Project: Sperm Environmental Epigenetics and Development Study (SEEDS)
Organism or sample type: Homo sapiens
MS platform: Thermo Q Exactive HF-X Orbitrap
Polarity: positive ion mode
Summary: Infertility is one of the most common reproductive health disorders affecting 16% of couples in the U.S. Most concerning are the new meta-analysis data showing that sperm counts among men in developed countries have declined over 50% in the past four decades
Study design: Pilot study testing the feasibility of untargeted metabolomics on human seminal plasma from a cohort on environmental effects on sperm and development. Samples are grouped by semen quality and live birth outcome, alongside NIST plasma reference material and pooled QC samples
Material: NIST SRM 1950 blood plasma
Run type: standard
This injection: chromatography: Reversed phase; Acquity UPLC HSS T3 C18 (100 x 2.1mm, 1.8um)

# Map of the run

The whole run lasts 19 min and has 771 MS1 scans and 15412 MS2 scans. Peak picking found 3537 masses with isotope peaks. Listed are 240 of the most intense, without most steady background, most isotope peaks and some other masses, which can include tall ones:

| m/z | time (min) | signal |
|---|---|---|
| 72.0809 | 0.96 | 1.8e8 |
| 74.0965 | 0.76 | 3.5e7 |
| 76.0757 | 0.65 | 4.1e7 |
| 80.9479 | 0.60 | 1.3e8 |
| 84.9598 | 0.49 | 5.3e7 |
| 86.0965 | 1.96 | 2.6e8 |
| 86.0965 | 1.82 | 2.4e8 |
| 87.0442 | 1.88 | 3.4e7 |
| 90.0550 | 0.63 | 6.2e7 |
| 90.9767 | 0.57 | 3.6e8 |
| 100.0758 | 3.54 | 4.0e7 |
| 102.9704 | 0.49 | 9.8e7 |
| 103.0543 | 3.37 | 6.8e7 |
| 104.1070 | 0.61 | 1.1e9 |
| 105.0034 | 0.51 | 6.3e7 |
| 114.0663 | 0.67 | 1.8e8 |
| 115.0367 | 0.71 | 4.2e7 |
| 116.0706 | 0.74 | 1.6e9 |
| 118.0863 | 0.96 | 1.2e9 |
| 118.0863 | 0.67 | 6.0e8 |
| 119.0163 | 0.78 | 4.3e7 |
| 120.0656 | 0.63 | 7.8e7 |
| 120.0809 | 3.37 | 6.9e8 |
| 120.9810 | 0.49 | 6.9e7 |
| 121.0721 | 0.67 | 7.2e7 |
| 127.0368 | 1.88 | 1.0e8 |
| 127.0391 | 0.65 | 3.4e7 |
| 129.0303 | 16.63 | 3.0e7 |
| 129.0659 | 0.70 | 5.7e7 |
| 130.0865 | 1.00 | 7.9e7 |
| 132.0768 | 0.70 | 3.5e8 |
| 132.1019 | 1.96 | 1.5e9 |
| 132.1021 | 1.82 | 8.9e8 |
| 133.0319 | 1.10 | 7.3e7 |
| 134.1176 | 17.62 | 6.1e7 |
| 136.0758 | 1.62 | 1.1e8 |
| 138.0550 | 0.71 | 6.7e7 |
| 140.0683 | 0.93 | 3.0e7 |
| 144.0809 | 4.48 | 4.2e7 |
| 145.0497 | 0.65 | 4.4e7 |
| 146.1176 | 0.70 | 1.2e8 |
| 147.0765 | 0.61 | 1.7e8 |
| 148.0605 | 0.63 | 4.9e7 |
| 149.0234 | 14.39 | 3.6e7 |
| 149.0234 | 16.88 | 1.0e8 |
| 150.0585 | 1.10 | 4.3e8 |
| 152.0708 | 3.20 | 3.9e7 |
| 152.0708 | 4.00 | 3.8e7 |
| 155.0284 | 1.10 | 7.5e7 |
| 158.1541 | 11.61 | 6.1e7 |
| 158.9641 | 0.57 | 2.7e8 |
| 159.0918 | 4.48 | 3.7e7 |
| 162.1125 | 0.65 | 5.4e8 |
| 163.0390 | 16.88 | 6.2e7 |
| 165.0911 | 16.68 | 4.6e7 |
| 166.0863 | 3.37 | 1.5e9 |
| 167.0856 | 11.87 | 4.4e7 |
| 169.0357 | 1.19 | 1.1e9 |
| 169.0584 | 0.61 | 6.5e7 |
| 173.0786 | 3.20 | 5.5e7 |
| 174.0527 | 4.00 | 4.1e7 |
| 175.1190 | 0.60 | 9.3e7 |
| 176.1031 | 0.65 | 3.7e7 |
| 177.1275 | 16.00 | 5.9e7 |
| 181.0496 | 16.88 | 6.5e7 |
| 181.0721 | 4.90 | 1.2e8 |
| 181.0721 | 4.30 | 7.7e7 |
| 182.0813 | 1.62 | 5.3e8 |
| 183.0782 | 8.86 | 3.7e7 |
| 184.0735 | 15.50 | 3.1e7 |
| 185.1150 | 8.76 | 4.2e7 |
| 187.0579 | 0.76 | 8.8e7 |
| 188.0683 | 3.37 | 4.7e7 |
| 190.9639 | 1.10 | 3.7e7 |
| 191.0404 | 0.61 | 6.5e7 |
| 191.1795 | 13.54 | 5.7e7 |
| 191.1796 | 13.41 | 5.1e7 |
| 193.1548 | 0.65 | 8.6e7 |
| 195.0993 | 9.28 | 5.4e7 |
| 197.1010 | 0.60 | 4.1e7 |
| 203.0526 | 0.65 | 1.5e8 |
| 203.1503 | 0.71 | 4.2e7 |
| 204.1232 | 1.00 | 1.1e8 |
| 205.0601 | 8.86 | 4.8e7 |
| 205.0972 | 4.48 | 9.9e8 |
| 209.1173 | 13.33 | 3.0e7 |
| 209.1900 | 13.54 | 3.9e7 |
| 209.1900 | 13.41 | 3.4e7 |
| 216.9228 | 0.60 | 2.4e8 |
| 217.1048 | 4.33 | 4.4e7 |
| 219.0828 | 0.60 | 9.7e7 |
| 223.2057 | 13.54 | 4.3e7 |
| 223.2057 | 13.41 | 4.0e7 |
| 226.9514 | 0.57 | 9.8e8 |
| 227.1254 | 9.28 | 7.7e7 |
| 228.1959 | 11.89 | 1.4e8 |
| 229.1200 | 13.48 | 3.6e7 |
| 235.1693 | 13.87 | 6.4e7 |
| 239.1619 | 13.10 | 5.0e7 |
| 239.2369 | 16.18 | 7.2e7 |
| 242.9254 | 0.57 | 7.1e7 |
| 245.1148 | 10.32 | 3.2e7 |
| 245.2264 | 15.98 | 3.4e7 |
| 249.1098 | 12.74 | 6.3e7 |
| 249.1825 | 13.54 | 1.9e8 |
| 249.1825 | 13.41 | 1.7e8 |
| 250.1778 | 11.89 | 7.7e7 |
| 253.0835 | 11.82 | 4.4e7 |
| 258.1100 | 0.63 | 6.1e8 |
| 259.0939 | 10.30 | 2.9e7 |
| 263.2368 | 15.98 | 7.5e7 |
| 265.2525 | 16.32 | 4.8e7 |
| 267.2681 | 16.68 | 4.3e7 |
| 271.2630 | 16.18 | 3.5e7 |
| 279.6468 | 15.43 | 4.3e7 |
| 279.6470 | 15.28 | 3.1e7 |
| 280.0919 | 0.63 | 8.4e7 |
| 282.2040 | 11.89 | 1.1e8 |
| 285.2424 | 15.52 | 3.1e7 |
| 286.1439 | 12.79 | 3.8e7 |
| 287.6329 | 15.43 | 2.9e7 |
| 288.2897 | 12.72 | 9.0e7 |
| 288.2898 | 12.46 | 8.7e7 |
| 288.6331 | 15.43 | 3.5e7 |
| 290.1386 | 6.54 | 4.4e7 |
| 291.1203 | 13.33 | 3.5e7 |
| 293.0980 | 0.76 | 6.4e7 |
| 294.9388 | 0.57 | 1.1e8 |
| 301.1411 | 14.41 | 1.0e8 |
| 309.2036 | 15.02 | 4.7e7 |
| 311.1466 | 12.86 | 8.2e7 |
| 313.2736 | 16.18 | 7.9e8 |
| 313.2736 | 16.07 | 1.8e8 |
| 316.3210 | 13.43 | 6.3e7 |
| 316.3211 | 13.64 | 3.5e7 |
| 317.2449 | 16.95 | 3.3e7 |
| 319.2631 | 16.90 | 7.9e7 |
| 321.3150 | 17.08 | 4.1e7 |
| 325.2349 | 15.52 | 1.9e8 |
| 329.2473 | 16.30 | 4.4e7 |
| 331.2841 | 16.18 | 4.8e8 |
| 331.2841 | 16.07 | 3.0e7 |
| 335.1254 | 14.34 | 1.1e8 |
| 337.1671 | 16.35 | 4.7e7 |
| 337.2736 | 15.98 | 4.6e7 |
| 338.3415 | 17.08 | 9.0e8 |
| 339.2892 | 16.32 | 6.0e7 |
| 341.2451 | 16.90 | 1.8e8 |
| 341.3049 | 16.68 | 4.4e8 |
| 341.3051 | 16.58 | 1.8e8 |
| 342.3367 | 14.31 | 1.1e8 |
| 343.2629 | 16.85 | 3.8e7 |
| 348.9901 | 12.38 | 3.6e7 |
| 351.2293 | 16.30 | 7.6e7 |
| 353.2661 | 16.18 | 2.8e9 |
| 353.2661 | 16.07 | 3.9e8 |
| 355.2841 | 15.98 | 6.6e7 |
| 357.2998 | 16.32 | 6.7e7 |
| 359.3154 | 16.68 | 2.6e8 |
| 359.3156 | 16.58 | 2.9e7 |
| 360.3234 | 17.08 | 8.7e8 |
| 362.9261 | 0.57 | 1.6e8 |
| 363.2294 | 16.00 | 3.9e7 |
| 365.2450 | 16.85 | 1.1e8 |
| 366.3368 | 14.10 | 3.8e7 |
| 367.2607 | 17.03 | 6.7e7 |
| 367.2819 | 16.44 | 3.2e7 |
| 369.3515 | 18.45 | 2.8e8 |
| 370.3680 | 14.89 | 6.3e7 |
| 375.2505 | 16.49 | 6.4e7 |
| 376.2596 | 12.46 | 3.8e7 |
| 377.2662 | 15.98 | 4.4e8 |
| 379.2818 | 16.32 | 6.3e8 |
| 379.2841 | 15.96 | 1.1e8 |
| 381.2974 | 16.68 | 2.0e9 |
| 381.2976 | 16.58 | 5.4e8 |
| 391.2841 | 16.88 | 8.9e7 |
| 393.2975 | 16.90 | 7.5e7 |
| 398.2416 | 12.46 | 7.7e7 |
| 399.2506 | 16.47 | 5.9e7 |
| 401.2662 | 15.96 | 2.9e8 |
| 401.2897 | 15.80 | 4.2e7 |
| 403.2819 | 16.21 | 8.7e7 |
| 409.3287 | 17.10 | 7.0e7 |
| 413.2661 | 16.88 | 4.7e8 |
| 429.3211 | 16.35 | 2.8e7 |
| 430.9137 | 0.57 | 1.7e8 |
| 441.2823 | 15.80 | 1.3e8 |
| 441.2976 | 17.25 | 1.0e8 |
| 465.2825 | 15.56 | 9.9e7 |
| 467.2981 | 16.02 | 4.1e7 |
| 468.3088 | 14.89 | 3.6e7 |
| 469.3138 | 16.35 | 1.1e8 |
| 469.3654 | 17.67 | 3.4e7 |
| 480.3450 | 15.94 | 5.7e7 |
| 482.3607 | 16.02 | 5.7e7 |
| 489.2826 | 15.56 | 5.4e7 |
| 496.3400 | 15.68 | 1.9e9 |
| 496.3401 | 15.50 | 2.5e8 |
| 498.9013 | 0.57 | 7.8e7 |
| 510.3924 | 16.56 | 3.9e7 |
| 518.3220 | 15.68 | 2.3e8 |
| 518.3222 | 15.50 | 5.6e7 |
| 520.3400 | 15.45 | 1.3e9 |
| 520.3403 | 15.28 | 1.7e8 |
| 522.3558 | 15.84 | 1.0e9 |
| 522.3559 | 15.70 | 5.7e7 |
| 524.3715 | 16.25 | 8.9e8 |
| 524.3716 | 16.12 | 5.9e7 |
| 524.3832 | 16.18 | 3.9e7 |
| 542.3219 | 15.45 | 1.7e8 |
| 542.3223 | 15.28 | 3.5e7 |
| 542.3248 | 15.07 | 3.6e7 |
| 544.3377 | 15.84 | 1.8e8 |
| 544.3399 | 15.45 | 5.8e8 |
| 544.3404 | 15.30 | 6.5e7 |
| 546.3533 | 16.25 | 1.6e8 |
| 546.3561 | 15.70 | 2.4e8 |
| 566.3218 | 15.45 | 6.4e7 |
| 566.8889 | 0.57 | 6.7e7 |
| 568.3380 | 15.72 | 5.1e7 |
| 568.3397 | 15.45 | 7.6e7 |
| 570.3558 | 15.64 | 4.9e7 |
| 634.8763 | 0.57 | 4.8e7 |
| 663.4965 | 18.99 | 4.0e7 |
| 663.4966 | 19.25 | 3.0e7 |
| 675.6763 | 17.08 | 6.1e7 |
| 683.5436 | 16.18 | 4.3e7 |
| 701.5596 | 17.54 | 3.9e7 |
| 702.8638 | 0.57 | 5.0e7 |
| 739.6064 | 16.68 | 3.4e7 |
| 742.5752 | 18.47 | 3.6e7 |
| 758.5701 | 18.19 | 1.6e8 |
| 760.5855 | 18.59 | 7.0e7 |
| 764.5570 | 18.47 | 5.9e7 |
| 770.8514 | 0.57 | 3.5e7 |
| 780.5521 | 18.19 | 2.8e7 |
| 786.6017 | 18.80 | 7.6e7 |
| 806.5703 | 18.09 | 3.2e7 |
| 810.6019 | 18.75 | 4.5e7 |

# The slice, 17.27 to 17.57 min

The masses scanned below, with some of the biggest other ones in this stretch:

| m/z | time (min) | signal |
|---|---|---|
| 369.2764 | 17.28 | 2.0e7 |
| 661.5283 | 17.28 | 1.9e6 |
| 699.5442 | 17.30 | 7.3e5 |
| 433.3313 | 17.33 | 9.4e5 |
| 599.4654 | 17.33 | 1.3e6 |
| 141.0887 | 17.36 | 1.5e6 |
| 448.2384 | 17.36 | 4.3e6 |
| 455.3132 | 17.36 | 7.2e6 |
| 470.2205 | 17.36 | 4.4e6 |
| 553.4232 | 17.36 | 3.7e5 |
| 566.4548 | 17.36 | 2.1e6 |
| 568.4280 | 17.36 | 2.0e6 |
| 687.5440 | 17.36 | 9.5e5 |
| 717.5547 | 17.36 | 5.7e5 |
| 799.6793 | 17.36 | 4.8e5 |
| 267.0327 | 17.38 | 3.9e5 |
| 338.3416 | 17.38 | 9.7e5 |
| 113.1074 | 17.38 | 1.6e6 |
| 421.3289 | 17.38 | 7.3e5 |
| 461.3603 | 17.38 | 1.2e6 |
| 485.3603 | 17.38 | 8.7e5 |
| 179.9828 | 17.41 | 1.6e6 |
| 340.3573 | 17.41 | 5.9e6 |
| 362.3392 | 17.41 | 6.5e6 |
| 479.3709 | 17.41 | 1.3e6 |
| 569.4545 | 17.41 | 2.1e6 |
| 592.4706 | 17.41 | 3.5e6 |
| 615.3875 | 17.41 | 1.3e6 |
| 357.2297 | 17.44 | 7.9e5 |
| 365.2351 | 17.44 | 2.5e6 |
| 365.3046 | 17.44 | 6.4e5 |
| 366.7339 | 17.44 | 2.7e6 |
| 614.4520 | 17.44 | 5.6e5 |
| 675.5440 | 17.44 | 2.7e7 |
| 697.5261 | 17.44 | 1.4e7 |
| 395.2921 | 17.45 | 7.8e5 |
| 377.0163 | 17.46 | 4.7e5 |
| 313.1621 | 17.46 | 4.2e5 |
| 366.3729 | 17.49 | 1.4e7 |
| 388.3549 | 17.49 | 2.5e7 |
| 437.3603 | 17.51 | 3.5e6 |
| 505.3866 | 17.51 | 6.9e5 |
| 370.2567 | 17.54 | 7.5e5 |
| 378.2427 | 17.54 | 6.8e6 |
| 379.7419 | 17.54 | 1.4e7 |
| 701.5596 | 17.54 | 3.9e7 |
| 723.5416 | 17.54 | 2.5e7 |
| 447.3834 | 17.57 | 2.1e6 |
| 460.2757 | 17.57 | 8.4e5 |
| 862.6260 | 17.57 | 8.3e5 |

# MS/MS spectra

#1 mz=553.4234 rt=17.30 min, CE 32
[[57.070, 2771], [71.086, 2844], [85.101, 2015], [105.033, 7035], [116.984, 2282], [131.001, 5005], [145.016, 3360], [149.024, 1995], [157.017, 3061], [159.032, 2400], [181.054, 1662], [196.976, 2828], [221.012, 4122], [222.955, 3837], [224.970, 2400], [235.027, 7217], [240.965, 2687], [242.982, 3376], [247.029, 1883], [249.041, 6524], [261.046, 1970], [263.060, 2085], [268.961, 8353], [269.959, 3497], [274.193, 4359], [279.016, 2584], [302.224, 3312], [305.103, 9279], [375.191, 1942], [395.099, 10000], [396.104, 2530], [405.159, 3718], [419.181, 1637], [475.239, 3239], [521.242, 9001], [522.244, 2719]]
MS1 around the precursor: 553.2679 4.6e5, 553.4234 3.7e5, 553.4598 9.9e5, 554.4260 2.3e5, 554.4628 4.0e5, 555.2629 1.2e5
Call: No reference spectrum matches. No confident formula. Low-mass fragments fit 85.101 C6H13+, 71.086 C5H11+, 57.070 C4H9+. The spectrum may be mixed.

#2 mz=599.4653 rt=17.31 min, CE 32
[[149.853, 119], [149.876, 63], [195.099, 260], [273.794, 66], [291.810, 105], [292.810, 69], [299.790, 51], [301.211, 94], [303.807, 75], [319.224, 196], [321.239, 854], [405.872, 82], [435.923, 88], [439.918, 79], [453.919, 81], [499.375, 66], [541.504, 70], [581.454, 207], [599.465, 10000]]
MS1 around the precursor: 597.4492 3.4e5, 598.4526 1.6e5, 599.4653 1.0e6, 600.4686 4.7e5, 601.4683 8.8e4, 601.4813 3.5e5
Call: C36H64NaO5+; most likely C36H64O5 as [M+Na]+. No structure assigned. This scan alone may not settle the call.
Fragment ions: 599.465 precursor | 581.454 C36H62NaO4+ (H2O lost) | 499.375 C30H52NaO4+ | 321.239 C18H34NaO3+ | 319.224 C18H32NaO3+ | 195.099 C9H16NaO3+

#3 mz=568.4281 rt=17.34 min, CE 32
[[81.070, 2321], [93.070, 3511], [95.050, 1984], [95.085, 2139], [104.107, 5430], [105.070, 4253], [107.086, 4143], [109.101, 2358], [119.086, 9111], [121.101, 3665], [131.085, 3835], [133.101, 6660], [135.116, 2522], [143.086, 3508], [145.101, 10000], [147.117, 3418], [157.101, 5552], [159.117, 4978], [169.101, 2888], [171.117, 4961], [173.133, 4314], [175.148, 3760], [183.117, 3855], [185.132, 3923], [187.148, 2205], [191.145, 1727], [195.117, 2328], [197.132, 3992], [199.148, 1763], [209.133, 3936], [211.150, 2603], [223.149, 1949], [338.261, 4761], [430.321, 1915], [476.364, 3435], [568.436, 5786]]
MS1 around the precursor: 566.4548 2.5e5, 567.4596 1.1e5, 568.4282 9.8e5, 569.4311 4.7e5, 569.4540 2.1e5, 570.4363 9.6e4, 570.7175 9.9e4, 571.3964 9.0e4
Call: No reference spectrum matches. Formula candidates: C36H59NO2P+, score 0.25. Low-mass fragments fit 173.133 C13H17+, 171.117 C13H15+, 169.101 C13H13+, 159.117 C12H15+, 157.101 C12H13+, 147.117 C11H15+, 145.101 C11H13+, 143.086 C11H11+, 133.101 C10H13+, 131.085 C10H11+, 121.101 C9H13+, 119.086 C9H11+, 109.101 C8H13+, 107.086 C8H11+, 105.070 C8H9+, 104.107 C5H14NO+, 95.085 C7H11+, 95.050 C6H7O+, 93.070 C7H9+, 81.070 C6H9+. Often a marker: 104.107 (choline); isomers are possible.

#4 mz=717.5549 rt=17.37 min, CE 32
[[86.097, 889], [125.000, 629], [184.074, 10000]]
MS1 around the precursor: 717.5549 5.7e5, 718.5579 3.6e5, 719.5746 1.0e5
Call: C39H78N2O7P+; most likely C39H77N2O7P as [M+H]+. No structure assigned.
Fragment ions: 184.074 C5H15NO4P+ | 125.000 C2H6O4P+ | 86.097 C5H12N+

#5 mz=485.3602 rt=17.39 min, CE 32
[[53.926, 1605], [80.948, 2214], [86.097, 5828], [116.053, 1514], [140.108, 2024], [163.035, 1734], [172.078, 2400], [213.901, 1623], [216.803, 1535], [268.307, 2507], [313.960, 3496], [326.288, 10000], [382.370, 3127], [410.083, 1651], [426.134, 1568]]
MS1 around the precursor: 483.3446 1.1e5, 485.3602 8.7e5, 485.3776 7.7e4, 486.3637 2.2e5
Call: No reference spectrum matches. No confident formula. Low-mass fragments fit 140.108 C8H14NO+, 86.097 C5H12N+. Often a marker: 86.097 (leucine or isoleucine immonium); isomers are possible.

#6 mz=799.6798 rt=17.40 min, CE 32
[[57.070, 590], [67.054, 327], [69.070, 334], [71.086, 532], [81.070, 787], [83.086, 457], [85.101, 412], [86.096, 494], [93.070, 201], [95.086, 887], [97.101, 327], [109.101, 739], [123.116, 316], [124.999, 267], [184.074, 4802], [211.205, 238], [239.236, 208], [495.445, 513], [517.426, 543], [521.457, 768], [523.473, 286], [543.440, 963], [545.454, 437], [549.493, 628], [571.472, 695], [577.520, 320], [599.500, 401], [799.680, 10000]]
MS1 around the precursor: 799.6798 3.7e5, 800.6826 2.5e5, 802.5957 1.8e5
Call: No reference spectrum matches. No confident formula. Low-mass fragments fit 109.101 C8H13+, 97.101 C7H13+, 95.086 C7H11+, 86.096 C5H12N+, 85.101 C6H13+, 83.086 C6H11+, 81.070 C6H9+, 71.086 C5H11+, 69.070 C5H9+, 67.054 C5H7+, 57.070 C4H9+.

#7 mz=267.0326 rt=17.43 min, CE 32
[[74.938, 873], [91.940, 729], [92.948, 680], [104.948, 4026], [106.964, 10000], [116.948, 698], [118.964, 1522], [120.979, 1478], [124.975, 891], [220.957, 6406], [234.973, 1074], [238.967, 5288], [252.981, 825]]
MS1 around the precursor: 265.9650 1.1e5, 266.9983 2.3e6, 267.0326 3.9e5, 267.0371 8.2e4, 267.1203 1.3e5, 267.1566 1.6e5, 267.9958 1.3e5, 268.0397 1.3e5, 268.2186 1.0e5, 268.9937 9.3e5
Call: Likely inorganic or metal-containing ion. The spectrum may be mixed.

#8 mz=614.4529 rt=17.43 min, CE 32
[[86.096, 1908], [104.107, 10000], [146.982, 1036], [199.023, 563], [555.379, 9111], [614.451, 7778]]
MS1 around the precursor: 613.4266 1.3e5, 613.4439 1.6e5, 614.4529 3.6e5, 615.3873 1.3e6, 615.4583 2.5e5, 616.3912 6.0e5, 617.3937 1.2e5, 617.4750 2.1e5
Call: A weak lead: LPC O-24:1, C32H66NO6P, [M+Na]+.
Fragment ions: 614.451 precursor | 555.379 C29H57NaO6P+ (C3H9N lost) | 146.982 C2H5NaO4P+ | 104.107 C5H14NO+ | 86.096 C5H12N+

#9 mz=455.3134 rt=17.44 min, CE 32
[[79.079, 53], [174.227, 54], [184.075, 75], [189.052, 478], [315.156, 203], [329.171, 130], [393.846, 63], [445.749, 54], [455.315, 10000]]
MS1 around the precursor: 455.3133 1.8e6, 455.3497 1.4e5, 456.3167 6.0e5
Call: Best ion formula, uncertain: C27H44NaO4+. This scan alone may not settle the call.

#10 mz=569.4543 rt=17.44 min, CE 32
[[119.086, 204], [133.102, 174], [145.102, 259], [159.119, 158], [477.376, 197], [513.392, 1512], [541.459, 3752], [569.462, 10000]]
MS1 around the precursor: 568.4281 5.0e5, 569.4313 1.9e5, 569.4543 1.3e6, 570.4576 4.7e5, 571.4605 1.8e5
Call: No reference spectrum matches. No confident formula. Precursor loses CO to 541.459, C4H8 to 513.392. Low-mass fragments fit 145.102 C11H13+, 119.086 C9H11+.

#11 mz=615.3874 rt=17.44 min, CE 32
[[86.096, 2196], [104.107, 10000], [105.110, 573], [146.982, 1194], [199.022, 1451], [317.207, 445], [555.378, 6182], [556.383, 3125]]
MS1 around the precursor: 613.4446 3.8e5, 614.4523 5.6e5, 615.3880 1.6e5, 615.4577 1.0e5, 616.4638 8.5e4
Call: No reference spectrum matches. No confident formula. Low-mass fragments fit 104.107 C5H14NO+, 86.096 C5H12N+. Often a marker: 104.107 (choline); isomers are possible.

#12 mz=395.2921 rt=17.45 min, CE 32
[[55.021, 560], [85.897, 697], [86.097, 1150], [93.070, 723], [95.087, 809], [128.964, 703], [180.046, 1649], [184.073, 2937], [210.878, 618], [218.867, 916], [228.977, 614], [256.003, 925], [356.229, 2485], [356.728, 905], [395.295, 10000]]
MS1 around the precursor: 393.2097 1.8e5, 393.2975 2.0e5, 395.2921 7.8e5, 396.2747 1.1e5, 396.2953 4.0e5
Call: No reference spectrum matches. No confident formula. Low-mass fragments fit 93.070 C7H9+, 86.097 C5H12N+.

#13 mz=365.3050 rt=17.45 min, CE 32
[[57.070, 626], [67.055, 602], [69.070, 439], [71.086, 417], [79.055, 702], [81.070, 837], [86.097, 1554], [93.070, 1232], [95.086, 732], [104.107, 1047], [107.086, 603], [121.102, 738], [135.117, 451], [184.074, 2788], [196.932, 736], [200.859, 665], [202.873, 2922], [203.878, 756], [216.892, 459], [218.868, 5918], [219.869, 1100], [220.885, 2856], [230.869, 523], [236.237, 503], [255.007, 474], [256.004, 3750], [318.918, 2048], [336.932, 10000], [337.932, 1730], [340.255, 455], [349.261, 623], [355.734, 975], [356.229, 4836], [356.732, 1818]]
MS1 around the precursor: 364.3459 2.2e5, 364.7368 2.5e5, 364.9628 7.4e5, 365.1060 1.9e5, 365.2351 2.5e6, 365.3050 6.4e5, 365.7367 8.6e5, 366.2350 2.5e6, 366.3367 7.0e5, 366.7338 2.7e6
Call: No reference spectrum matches. No confident formula. Low-mass fragments fit 121.102 C9H13+, 107.086 C8H11+, 104.107 C5H14NO+, 95.086 C7H11+, 93.070 C7H9+, 86.097 C5H12N+, 81.070 C6H9+, 79.055 C6H7+, 67.055 C5H7+, 57.070 C4H9+. The spectrum may be mixed.

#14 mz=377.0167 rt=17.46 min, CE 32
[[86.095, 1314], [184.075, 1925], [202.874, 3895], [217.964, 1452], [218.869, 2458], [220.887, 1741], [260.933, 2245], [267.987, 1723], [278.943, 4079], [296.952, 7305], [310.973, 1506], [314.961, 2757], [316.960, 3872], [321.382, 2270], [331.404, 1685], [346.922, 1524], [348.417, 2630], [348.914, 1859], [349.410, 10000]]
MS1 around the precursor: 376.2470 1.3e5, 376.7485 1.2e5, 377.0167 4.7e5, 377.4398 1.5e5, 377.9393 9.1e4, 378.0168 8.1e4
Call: Likely inorganic or metal-containing ion.

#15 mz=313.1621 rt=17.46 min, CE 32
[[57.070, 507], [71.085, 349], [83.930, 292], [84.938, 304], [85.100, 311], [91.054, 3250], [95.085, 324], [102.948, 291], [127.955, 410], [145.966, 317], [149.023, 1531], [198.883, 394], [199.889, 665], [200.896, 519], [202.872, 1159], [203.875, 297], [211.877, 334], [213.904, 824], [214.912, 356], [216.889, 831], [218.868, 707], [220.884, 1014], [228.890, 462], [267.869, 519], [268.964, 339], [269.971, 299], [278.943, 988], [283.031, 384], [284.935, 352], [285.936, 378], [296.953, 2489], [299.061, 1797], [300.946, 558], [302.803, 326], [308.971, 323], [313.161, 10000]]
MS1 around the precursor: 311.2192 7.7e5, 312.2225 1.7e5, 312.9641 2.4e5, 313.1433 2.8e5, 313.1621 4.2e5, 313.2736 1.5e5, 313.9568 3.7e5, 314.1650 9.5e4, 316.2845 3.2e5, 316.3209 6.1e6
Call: Best ion formula, uncertain: C14H26NaO6+. This spectrum alone may not be enough to confirm it. The spectrum may be mixed.

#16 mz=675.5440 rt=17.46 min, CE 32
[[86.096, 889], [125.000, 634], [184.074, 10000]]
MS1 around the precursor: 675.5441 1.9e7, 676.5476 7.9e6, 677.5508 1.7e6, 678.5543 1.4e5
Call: Lipid: SM 32:1;O2 (C37H75N2O6P, [M+H]+).
Fragment ions: 184.074 C5H15NO4P+ | 125.000 C2H6O4P+ | 86.096 C5H12N+

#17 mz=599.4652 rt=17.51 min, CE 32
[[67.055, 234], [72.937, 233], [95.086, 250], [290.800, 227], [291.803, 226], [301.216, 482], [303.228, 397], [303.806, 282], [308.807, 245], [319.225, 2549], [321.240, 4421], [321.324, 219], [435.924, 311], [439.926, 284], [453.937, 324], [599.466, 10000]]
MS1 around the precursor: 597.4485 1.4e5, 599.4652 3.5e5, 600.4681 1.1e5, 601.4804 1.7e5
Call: C36H64NaO5+; most likely C36H64O5 as [M+Na]+. No structure assigned.
Fragment ions: 599.466 precursor | 321.240 C18H34NaO3+ | 319.225 C18H32NaO3+ | 301.216 C20H29O2+ | 95.086 C7H11+ | 67.055 C5H7+

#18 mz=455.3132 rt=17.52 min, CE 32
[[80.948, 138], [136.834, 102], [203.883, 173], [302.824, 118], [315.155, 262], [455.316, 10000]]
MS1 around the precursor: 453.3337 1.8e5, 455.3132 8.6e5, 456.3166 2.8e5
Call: Best ion formula, uncertain: C27H44NaO4+. This scan alone may not settle the call.

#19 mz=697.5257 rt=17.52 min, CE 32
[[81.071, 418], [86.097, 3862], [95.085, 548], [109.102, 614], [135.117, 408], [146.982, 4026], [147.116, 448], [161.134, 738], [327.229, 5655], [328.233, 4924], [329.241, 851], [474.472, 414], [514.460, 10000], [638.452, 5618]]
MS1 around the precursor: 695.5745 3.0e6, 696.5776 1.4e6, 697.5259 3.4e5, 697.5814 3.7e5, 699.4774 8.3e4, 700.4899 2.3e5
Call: Appears at about the same time as scan 16, and together they fit one molecule, C37H75N2O6P, as [M+H]+ there and [M+Na]+ here. Probably SM 32:1;O2, C37H75N2O6P, as [M+Na]+. The spectrum may be mixed.
Fragment ions: 638.452 C34H66NNaO6P+ (C3H9N lost) | 514.460 C32H61NNaO2+ | 147.116 C11H15+ | 146.982 C2H5NaO4P+ | 135.117 C10H15+ | 95.085 C7H11+ | 86.097 C5H12N+ | 81.071 C6H9+

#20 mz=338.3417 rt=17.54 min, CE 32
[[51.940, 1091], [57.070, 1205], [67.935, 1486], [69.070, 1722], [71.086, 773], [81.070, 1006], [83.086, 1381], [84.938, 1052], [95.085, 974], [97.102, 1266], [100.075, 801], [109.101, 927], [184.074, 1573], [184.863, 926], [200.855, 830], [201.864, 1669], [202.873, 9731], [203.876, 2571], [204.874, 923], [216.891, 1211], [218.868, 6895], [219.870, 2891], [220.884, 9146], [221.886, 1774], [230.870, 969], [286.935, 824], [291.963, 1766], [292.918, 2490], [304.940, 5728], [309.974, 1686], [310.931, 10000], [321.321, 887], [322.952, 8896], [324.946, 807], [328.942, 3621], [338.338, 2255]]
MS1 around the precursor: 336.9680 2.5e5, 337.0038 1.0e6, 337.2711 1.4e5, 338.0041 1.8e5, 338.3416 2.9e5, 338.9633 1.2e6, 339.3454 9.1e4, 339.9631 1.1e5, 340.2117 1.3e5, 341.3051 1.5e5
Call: Best ion formula, uncertain: C22H44NO+. Some main peaks are unassigned, so the spectrum may be mixed. The spectrum may be mixed.

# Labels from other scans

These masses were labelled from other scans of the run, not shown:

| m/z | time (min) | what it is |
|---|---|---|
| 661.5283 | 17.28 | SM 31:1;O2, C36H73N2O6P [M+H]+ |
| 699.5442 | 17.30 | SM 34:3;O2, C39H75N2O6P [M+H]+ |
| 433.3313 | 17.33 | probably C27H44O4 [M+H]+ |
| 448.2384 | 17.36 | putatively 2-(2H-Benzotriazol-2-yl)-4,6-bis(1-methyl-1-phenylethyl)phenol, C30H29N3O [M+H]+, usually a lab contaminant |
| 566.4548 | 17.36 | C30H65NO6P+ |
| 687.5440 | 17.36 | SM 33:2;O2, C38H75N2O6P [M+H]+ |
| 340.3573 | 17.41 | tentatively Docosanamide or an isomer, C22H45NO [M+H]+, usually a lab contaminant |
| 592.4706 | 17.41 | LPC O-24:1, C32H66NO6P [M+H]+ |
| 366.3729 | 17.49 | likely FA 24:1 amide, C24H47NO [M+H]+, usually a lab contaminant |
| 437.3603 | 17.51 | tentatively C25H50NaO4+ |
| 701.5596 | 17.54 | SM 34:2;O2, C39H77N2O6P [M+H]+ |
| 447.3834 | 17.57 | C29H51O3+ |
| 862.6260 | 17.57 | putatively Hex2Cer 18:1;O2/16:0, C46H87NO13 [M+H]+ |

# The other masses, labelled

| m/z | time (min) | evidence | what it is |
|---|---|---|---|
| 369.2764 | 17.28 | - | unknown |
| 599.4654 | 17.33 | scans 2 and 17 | probably C36H64O5 [M+Na]+ |
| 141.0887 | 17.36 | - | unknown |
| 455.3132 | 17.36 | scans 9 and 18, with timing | probably [M+Na]+ of the molecule that gives 433.3313 (C27H44O4) |
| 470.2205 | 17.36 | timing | probably [M+Na]+ of the molecule that gives 448.2384 (C30H29N3O), usually a lab contaminant |
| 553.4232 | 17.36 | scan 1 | unknown |
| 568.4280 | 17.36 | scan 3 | unknown |
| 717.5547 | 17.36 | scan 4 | probably C39H77N2O7P [M+H]+ |
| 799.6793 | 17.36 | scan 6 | unknown |
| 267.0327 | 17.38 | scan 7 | probably an inorganic or metal-containing ion |
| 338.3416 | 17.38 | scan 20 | tentatively C22H44NO+ (the spectrum may be mixed) |
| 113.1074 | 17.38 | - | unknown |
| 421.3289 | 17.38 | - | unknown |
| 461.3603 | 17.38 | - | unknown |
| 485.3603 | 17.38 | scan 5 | unknown |
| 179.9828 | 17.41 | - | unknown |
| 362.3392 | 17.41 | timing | probably [M+Na]+ of the molecule that gives 340.3573 (tentatively Docosanamide or an isomer), usually a lab contaminant |
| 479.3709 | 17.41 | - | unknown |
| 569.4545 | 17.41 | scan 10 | unknown |
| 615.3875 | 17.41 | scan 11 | unknown |
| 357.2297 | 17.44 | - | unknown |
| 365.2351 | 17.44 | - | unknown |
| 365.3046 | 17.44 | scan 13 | unknown |
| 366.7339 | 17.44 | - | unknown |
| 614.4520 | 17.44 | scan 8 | tentatively LPC O-24:1, C32H66NO6P [M+Na]+ |
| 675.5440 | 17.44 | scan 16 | SM 32:1;O2, C37H75N2O6P [M+H]+ |
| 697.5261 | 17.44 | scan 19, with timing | probably [M+Na]+ of the molecule that gives 675.5440 (SM 32:1;O2) |
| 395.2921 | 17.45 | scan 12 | unknown |
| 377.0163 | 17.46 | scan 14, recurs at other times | probably an inorganic or metal-containing ion (perhaps background, or a peak's tail) |
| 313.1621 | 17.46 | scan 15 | tentatively C14H26NaO6+ (the spectrum may be mixed) |
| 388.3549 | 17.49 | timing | probably [M+Na]+ of the molecule that gives 366.3729 (likely FA 24:1 amide), usually a lab contaminant |
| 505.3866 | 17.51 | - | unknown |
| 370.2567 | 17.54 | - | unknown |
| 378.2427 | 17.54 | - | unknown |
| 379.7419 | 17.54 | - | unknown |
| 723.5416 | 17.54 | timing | probably [M+Na]+ of the molecule that gives 701.5596 (SM 34:2;O2) |
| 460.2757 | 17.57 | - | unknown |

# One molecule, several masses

- At 17.33 min, 2 masses probably come from one molecule, C27H44O4: 433.3313 [M+H]+ and 455.3132 [M+Na]+.
- At 17.36 min, 2 masses probably come from one molecule, putatively 2-(2H-Benzotriazol-2-yl)-4,6-bis(1-methyl-1-phenylethyl)phenol (C30H29N3O), usually a lab contaminant: 448.2384 [M+H]+ and 470.2205 [M+Na]+.
- At 17.41 min, 2 masses probably come from one molecule, tentatively Docosanamide or an isomer (C22H45NO), usually a lab contaminant: 340.3573 [M+H]+ and 362.3392 [M+Na]+.
- At 17.44 min, 2 masses probably come from one molecule, SM 32:1;O2 (C37H75N2O6P): 675.5440 [M+H]+ and 697.5261 [M+Na]+.
- At 17.49 min, 2 masses probably come from one molecule, likely FA 24:1 amide (C24H47NO), usually a lab contaminant: 366.3729 [M+H]+ and 388.3549 [M+Na]+.
- At 17.54 min, 2 masses probably come from one molecule, SM 34:2;O2 (C39H77N2O6P): 701.5596 [M+H]+ and 723.5416 [M+Na]+.